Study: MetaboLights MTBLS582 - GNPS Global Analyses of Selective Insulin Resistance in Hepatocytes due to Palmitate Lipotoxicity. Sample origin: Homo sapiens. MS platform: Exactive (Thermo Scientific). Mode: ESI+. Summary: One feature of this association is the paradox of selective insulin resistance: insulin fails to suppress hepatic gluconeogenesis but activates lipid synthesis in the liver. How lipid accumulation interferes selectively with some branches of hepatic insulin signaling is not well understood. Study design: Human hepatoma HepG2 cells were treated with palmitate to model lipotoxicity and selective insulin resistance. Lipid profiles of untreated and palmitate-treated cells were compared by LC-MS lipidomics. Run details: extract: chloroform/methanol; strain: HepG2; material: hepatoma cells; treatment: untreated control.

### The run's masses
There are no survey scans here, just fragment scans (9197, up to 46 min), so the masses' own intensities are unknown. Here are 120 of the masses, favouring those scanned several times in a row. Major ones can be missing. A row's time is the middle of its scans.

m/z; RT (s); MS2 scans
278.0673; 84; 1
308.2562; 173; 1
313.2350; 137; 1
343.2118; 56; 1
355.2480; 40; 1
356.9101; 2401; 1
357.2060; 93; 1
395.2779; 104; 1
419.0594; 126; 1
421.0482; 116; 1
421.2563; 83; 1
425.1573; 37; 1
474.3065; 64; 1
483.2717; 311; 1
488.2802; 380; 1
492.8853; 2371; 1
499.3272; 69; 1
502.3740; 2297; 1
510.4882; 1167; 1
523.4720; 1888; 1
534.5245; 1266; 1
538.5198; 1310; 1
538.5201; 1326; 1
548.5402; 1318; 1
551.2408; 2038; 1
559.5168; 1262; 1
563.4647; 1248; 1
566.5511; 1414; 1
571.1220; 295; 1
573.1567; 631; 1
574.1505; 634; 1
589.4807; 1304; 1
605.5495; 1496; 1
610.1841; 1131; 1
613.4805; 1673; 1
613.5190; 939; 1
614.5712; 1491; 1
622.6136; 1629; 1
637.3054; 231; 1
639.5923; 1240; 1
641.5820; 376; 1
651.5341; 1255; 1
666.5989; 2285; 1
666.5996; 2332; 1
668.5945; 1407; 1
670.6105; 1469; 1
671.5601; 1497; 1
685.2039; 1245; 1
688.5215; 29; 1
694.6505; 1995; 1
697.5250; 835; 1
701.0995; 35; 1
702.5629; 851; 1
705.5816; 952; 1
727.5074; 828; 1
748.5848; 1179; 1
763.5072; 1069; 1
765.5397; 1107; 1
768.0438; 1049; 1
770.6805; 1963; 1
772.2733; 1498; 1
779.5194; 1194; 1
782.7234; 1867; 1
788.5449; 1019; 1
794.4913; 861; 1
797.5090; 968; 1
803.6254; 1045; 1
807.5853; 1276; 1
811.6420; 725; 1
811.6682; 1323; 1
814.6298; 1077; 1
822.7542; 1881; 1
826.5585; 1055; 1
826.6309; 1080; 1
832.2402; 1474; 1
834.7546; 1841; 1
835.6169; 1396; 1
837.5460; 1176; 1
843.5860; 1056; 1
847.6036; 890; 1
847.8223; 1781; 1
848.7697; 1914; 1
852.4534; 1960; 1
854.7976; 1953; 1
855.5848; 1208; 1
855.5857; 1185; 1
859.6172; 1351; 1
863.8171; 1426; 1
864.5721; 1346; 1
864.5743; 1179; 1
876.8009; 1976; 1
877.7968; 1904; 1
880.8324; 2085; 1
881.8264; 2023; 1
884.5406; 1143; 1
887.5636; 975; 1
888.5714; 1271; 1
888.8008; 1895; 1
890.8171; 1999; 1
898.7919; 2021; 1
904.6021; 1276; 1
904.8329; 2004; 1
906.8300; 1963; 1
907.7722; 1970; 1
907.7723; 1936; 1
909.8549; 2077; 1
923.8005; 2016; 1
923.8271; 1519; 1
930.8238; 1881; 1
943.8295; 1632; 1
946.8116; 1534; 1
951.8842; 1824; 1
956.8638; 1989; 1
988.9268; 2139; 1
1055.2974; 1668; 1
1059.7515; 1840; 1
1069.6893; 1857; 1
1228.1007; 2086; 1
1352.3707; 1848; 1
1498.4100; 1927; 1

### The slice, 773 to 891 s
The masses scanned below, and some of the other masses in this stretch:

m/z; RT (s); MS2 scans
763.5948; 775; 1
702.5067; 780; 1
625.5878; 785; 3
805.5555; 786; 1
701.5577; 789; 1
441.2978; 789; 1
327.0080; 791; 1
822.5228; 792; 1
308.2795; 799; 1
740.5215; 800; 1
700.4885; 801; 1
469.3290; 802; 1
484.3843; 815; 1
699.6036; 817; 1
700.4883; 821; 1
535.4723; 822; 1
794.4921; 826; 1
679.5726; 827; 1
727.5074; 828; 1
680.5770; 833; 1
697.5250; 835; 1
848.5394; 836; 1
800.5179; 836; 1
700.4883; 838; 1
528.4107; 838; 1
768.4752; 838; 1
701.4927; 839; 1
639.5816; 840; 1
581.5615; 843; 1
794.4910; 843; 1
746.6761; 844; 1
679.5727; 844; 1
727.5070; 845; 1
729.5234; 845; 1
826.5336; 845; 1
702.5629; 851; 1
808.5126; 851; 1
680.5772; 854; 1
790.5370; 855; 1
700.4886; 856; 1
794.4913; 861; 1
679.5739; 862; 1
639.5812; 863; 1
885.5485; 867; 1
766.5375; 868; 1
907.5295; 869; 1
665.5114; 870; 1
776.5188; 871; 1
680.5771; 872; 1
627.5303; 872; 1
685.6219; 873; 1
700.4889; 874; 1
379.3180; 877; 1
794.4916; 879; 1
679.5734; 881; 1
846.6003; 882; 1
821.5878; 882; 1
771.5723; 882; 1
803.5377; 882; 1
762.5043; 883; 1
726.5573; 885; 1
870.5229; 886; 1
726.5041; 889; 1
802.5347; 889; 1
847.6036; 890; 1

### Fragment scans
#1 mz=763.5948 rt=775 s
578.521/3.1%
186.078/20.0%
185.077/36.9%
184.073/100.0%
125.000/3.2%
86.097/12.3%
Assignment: Ion formula probably C41H84N2O8P+. Confidence 0.68.
Fragment ions: 86.097 C5H12N+; 184.073 C5H15NO4P+

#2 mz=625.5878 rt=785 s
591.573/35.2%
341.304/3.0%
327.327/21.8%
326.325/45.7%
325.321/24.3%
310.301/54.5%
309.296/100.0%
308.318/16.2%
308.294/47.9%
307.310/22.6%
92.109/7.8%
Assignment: The ion is C38H77N2O4+. A better scan would help confirm this.

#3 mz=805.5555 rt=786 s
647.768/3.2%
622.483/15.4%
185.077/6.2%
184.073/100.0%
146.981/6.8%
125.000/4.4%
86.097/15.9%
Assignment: Probably PC 38:7, C46H78NO8P, as [M+H]+. What was isolated is the M+1 isotope of that ion. Confidence 0.89.

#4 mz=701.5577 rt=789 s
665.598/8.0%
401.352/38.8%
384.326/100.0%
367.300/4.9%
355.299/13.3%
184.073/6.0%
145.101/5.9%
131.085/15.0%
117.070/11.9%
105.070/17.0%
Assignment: Small ions: 131.085 C10H11+, 117.070 C9H9+, 105.070 C8H9+. No confident formula. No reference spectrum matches.

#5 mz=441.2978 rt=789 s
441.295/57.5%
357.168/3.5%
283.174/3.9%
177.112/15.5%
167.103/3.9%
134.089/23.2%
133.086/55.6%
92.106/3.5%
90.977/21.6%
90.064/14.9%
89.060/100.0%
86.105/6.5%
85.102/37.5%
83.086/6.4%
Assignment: Ranked ion formulas (unconfirmed): C21H46O7P+ 0.59. The first would be C21H45O7P as [M+H]+. If C21H46O7P+: fragments: 177.112 C8H17O4+, 133.086 C6H13O3+, 89.060 C4H9O2+, 85.102 C6H13+, 83.086 C6H11+. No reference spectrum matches.

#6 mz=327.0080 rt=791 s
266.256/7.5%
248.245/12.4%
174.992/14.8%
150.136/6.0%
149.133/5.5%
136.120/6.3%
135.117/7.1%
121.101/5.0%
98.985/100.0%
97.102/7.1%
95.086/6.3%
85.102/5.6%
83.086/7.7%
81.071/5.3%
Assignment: Ion C9H19Cl3O4P+, likely [M+H]+ of C9H18Cl3O4P; structure open.

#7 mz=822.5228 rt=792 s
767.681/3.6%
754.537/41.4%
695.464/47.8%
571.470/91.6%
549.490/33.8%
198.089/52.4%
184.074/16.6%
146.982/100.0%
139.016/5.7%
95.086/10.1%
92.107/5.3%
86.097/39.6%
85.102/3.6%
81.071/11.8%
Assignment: Small ions: 95.086 C7H11+, 86.097 C5H12N+, 81.071 C6H9+. No confident formula. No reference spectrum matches.

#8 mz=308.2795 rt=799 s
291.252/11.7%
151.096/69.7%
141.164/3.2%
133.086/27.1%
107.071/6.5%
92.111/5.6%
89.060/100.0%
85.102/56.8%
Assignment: Tentatively 2-[2-(2-decoxyethoxy)ethoxy]ethanol, CCCCCCCCCCOCCOCCOCCO or a related isomer (C16H34O4, [M+NH4]+). Confidence 0.52. Likely class: Organooxygen compounds.
Possible structures for C16H34O4 [M+NH4]+ (probability): 2-[2-(2-decoxyethoxy)ethoxy]ethanol, CCCCCCCCCCOCCOCCOCCO 44%; 2-[2-[2-(8-methylnonoxy)ethoxy]ethoxy]ethanol, CC(C)CCCCCCCOCCOCCOCCO 11%; other 45%
Fragment ions: 85.102 C6H13+; 107.071 C4H11O3+; 151.096 C6H15O4+ (C10H23N lost)

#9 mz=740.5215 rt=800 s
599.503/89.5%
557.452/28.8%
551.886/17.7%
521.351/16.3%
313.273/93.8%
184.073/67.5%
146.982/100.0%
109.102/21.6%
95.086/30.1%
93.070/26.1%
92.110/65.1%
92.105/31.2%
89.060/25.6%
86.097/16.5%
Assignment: The ion is C41H75NO8P+. A better scan would help confirm this.

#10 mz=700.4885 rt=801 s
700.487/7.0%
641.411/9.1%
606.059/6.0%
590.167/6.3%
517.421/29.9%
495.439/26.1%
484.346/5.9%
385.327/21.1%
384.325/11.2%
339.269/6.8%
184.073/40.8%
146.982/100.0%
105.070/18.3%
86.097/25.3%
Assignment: Tentatively the lipid PC 28:0 (C36H72NO8P, [M+Na]+). Confidence 0.56.
Fragment ions: 86.097 C5H12N+; 105.070 C8H9+; 146.982 C2H5NaO4P+; 339.269 C24H35O+; 495.439 C29H60NaO4+; 700.487 precursor

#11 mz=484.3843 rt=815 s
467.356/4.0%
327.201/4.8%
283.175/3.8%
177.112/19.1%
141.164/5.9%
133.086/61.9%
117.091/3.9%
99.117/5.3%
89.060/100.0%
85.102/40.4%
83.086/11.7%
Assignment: Tentatively CCCCCCCCCCOCCOCCOCCOCCOCCOCCOCCO or a related isomer (C24H50O8, [M+NH4]+). Confidence 0.54. Likely class: Organooxygen compounds.
Fragment ions: 83.086 C6H11+; 85.102 C6H13+; 89.060 C4H9O2+; 99.117 C7H15+; 133.086 C6H13O3+; 141.164 C10H21+; 177.112 C8H17O4+

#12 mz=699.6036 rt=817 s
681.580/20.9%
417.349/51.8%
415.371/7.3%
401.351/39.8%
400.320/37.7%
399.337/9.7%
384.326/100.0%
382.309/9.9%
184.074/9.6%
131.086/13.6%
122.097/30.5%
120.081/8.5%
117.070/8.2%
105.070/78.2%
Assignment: Ion formula probably C44H79N2O4+. Confidence 0.64.
Possible structures for C44H78N2O4 [M+H]+ (probability): CCCCCCC(O)CC=CCCCCCCCC(=O)NCc1cccc(CNC(=O)CCCCCCCCCCC(O)CCCCCC)c1 (in silico) 15%; other 85%
Fragment ions: 105.070 C8H9+; 117.070 C9H9+; 120.081 C8H10N+; 122.097 C8H12N+; 131.086 C10H11+; 415.371 C27H47N2O+; 417.349 C26H45N2O2+

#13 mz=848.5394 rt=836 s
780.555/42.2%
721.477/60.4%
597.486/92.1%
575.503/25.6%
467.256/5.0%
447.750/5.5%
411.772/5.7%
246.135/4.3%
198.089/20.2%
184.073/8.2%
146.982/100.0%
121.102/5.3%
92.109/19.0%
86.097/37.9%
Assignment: Small ions: 121.102 C9H13+, 86.097 C5H12N+. No confident formula. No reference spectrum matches.

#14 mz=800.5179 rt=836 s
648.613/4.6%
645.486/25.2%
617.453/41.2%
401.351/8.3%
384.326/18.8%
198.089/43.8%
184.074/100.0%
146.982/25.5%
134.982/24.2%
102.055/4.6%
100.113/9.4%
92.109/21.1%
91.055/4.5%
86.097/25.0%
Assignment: Small ions: 100.113 C6H14N+, 86.097 C5H12N+. No confident formula. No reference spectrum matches.

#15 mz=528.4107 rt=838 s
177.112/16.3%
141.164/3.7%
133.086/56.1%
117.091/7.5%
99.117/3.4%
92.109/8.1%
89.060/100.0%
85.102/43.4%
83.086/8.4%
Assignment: Tentatively CCCCCCCCCCOCCOCCOCCOCCOCCOCCOCCOCCO or a related isomer (C26H54O9, [M+NH4]+). Confidence 0.52. Likely class: Organooxygen compounds.
Possible structures for C26H54O9 [M+NH4]+ (probability): CCCCCCCCCCOCCOCCOCCOCCOCCOCCOCCOCCO 47%; CC(C)CCCCCCCOCCOCCOCCOCCOCCOCCOCCOCCO 8%; CCCCCC(CCC)COCCOCCOCCOCCOCCOCCOCCOCCO 4%; other 41%
Fragment ions: 83.086 C6H11+; 85.102 C6H13+; 89.060 C4H9O2+; 117.091 C6H13O2+; 133.086 C6H13O3+; 177.112 C8H17O4+

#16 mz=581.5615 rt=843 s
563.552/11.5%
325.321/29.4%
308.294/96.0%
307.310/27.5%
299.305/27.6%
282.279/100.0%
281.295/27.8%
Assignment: Ion C36H73N2O3+, likely [M+H]+ of C36H72N2O3; structure open.

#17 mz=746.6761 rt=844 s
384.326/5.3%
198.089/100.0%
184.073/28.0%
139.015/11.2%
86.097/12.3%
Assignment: Small ions: 86.097 C5H12N+. Ranked ion formulas (unconfirmed): C46H88N3O4+ 0.29. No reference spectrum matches.

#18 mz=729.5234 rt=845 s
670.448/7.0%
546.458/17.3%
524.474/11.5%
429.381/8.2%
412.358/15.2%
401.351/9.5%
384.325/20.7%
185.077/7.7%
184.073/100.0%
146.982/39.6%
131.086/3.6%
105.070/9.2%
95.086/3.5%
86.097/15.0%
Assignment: Ion formula probably C38H76NNaO8P+. What was isolated is the M+1 isotope of that ion. Confidence 0.72.

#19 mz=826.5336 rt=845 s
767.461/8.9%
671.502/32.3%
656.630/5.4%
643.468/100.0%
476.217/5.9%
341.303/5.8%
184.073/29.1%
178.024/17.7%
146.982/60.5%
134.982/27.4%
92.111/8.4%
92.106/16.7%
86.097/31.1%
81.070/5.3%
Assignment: Ion C46H78NNaO8P+, likely [M+Na]+ of C46H78NO8P; structure open. Confidence 0.82.
Fragment ions: 81.070 C6H9+; 86.097 C5H12N+; 134.982 CH5NaO4P+; 146.982 C2H5NaO4P+; 178.024 C3H10NNaO4P+; 476.217 C23H36NNaO6P+

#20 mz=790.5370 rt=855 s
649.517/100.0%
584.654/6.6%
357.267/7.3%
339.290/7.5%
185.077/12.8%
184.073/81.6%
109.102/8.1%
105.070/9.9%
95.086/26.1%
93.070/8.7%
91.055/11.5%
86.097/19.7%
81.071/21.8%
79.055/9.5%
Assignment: The ion is C45H77NO8P+. Confidence 1.00. Likely class: Glycerophospholipids.
Fragment ions: 79.055 C6H7+; 81.071 C6H9+; 86.097 C5H12N+; 91.055 C7H7+; 93.070 C7H9+; 95.086 C7H11+; 105.070 C8H9+; 109.102 C8H13+; 184.073 C5H15NO4P+; 339.290 C21H39O3+

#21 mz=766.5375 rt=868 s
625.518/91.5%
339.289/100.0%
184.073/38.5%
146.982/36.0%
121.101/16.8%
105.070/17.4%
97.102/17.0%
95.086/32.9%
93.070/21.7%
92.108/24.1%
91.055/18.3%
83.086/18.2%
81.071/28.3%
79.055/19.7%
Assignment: The ion is C43H77NO8P+. Confidence 1.00. Likely class: Glycerophospholipids.
Fragment ions: 79.055 C6H7+; 81.071 C6H9+; 83.086 C6H11+; 91.055 C7H7+; 93.070 C7H9+; 95.086 C7H11+; 97.102 C7H13+; 105.070 C8H9+; 121.101 C9H13+; 184.073 C5H15NO4P+

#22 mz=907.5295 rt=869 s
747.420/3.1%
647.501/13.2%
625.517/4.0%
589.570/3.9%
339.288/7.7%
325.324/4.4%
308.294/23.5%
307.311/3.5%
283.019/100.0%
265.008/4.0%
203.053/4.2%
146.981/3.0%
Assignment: The ion is C47H81NaO13P+.

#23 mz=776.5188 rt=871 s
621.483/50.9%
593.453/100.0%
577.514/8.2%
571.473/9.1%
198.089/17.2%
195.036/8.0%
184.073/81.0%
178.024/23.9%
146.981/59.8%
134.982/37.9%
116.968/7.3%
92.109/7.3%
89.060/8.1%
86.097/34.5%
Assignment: Small ions: 89.060 C4H9O2+, 86.097 C5H12N+. No confident formula. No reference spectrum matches.

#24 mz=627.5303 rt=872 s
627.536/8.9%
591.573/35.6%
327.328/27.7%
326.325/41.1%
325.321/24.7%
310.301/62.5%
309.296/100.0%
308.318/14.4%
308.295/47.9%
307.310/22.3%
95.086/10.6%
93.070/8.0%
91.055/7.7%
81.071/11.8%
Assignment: Small ions: 95.086 C7H11+, 93.070 C7H9+, 91.055 C7H7+, 81.071 C6H9+. No confident formula. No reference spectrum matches.

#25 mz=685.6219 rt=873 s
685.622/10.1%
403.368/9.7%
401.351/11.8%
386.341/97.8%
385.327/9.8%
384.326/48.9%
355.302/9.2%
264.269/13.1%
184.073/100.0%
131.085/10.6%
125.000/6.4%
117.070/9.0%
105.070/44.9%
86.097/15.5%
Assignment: Small ions: 117.070 C9H9+, 105.070 C8H9+, 86.097 C5H12N+. No confident formula. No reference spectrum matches.

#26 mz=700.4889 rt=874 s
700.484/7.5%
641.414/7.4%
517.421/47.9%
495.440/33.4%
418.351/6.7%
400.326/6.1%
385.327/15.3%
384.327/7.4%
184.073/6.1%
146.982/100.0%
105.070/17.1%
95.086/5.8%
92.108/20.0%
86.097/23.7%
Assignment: Tentatively the lipid PC 28:0 (C36H72NO8P, [M+Na]+). Confidence 0.56.
Fragment ions: 86.097 C5H12N+; 95.086 C7H11+; 105.070 C8H9+; 146.982 C2H5NaO4P+; 384.327 C26H42NO+; 495.440 C29H60NaO4+; 700.484 precursor

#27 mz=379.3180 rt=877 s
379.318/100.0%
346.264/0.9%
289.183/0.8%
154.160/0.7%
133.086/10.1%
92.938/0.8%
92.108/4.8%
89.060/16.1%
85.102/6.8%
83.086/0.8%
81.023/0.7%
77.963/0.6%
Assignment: Ion formula probably C22H44NaO3+. Confidence 0.59.
Fragment ions: 83.086 C6H11+; 85.102 C6H13+; 379.318 precursor

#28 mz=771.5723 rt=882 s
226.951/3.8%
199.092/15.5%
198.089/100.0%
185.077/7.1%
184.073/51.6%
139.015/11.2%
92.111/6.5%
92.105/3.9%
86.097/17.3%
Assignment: Ion formula probably C43H81NO8P+.

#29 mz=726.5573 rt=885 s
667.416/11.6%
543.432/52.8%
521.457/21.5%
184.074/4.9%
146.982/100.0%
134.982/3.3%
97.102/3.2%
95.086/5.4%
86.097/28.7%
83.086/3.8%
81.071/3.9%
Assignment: Small ions: 95.086 C7H11+, 86.097 C5H12N+. No confident formula. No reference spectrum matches.

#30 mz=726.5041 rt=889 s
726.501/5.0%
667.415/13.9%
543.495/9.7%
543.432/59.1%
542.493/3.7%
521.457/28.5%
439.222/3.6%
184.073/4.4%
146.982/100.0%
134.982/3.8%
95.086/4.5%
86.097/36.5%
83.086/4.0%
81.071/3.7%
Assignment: Probably PC 30:1, C38H74NO8P, as [M+Na]+. Confidence 0.76.
Fragment ions: 86.097 C5H12N+; 95.086 C7H11+; 146.982 C2H5NaO4P+; 726.501 precursor

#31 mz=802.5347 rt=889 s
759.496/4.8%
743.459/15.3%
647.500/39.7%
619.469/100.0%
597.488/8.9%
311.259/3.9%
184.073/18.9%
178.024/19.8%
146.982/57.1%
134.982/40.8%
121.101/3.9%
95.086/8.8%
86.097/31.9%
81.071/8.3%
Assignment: Ion C44H78NNaO8P+, likely [M+Na]+ of C44H78NO8P; structure open. Confidence 0.82. Likely class: Glycerophospholipids. A better scan would help confirm this.
Fragment ions: 81.071 C6H9+; 86.097 C5H12N+; 95.086 C7H11+; 134.982 CH5NaO4P+; 146.982 C2H5NaO4P+; 178.024 C3H10NNaO4P+; 619.469 C32H69NaO7P+ (C12H9NO lost); 647.500 C34H73NaO7P+ (C10H5NO lost); 759.496 C42H73NaO8P+ (C2H5N lost)

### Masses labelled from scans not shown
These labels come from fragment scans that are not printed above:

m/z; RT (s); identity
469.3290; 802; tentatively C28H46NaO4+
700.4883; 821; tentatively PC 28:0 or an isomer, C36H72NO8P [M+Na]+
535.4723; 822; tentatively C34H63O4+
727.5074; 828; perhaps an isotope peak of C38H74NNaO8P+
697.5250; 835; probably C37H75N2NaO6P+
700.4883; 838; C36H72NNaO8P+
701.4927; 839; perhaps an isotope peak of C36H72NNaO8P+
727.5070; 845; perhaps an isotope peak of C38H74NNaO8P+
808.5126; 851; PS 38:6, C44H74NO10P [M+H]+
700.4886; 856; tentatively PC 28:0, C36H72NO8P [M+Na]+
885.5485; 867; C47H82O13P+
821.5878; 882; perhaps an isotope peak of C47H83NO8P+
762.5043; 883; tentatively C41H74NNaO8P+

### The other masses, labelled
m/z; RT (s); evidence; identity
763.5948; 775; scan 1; tentatively C41H84N2O8P+
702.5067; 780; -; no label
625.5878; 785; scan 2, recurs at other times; probably C38H77N2O4+ (perhaps background, or a peak's tail)
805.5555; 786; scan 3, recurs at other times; perhaps an isotope peak of C46H79NO8P+ (perhaps background, or a peak's tail)
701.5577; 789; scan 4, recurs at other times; no label (perhaps background, or a peak's tail)
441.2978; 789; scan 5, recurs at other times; no label (perhaps background, or a peak's tail)
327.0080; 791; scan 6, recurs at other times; probably C9H18Cl3O4P [M+H]+ (perhaps background, or a peak's tail)
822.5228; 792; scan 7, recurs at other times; no label (perhaps background, or a peak's tail)
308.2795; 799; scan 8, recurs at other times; tentatively 2-[2-(2-decoxyethoxy)ethoxy]ethanol or an isomer, C16H34O4 [M+NH4]+, usually a lab contaminant (perhaps background, or a peak's tail)
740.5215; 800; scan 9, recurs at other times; probably C41H75NO8P+ (perhaps background, or a peak's tail)
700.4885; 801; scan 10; tentatively PC 28:0, C36H72NO8P [M+Na]+
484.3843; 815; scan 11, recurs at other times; tentatively CCCCCCCCCCOCCOCCOCCOCCOCCOCCOCCO or an isomer, C24H50O8 [M+NH4]+, usually a lab contaminant (perhaps background, or a peak's tail)
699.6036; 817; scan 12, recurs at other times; tentatively C44H79N2O4+ (perhaps background, or a peak's tail)
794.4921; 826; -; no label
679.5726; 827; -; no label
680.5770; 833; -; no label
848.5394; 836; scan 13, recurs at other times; no label (perhaps background, or a peak's tail)
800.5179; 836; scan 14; no label
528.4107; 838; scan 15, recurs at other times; tentatively CCCCCCCCCCOCCOCCOCCOCCOCCOCCOCCOCCO or an isomer, C26H54O9 [M+NH4]+, usually a lab contaminant (perhaps background, or a peak's tail)
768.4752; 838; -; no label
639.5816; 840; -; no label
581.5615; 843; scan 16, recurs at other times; probably C36H72N2O3 [M+H]+ (perhaps background, or a peak's tail)
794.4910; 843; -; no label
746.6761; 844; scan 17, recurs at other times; no label (perhaps background, or a peak's tail)
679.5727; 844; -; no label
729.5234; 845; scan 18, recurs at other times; perhaps an isotope peak of C38H76NNaO8P+ (perhaps background, or a peak's tail)
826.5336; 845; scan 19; probably C46H78NO8P [M+Na]+
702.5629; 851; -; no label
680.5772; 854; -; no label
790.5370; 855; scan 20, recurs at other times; C45H77NO8P+ (perhaps background, or a peak's tail)
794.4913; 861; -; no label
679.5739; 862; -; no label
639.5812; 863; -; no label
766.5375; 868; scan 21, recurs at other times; C43H77NO8P+ (perhaps background, or a peak's tail)
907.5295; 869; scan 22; probably C47H81NaO13P+
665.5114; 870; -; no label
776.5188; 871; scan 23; no label
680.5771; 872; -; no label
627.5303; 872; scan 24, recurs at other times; no label (perhaps background, or a peak's tail)
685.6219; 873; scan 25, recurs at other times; no label (perhaps background, or a peak's tail)
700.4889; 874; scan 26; tentatively PC 28:0, C36H72NO8P [M+Na]+
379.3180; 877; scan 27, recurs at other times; tentatively C22H44NaO3+ (perhaps background, or a peak's tail)
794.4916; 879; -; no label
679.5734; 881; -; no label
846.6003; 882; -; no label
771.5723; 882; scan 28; perhaps an isotope peak of C43H81NO8P+
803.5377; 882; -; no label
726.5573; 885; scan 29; no label
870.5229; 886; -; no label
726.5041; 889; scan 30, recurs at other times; likely PC 30:1, C38H74NO8P [M+Na]+ (perhaps background, or a peak's tail)
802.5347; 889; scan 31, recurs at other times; probably C44H78NO8P [M+Na]+ (perhaps background, or a peak's tail)
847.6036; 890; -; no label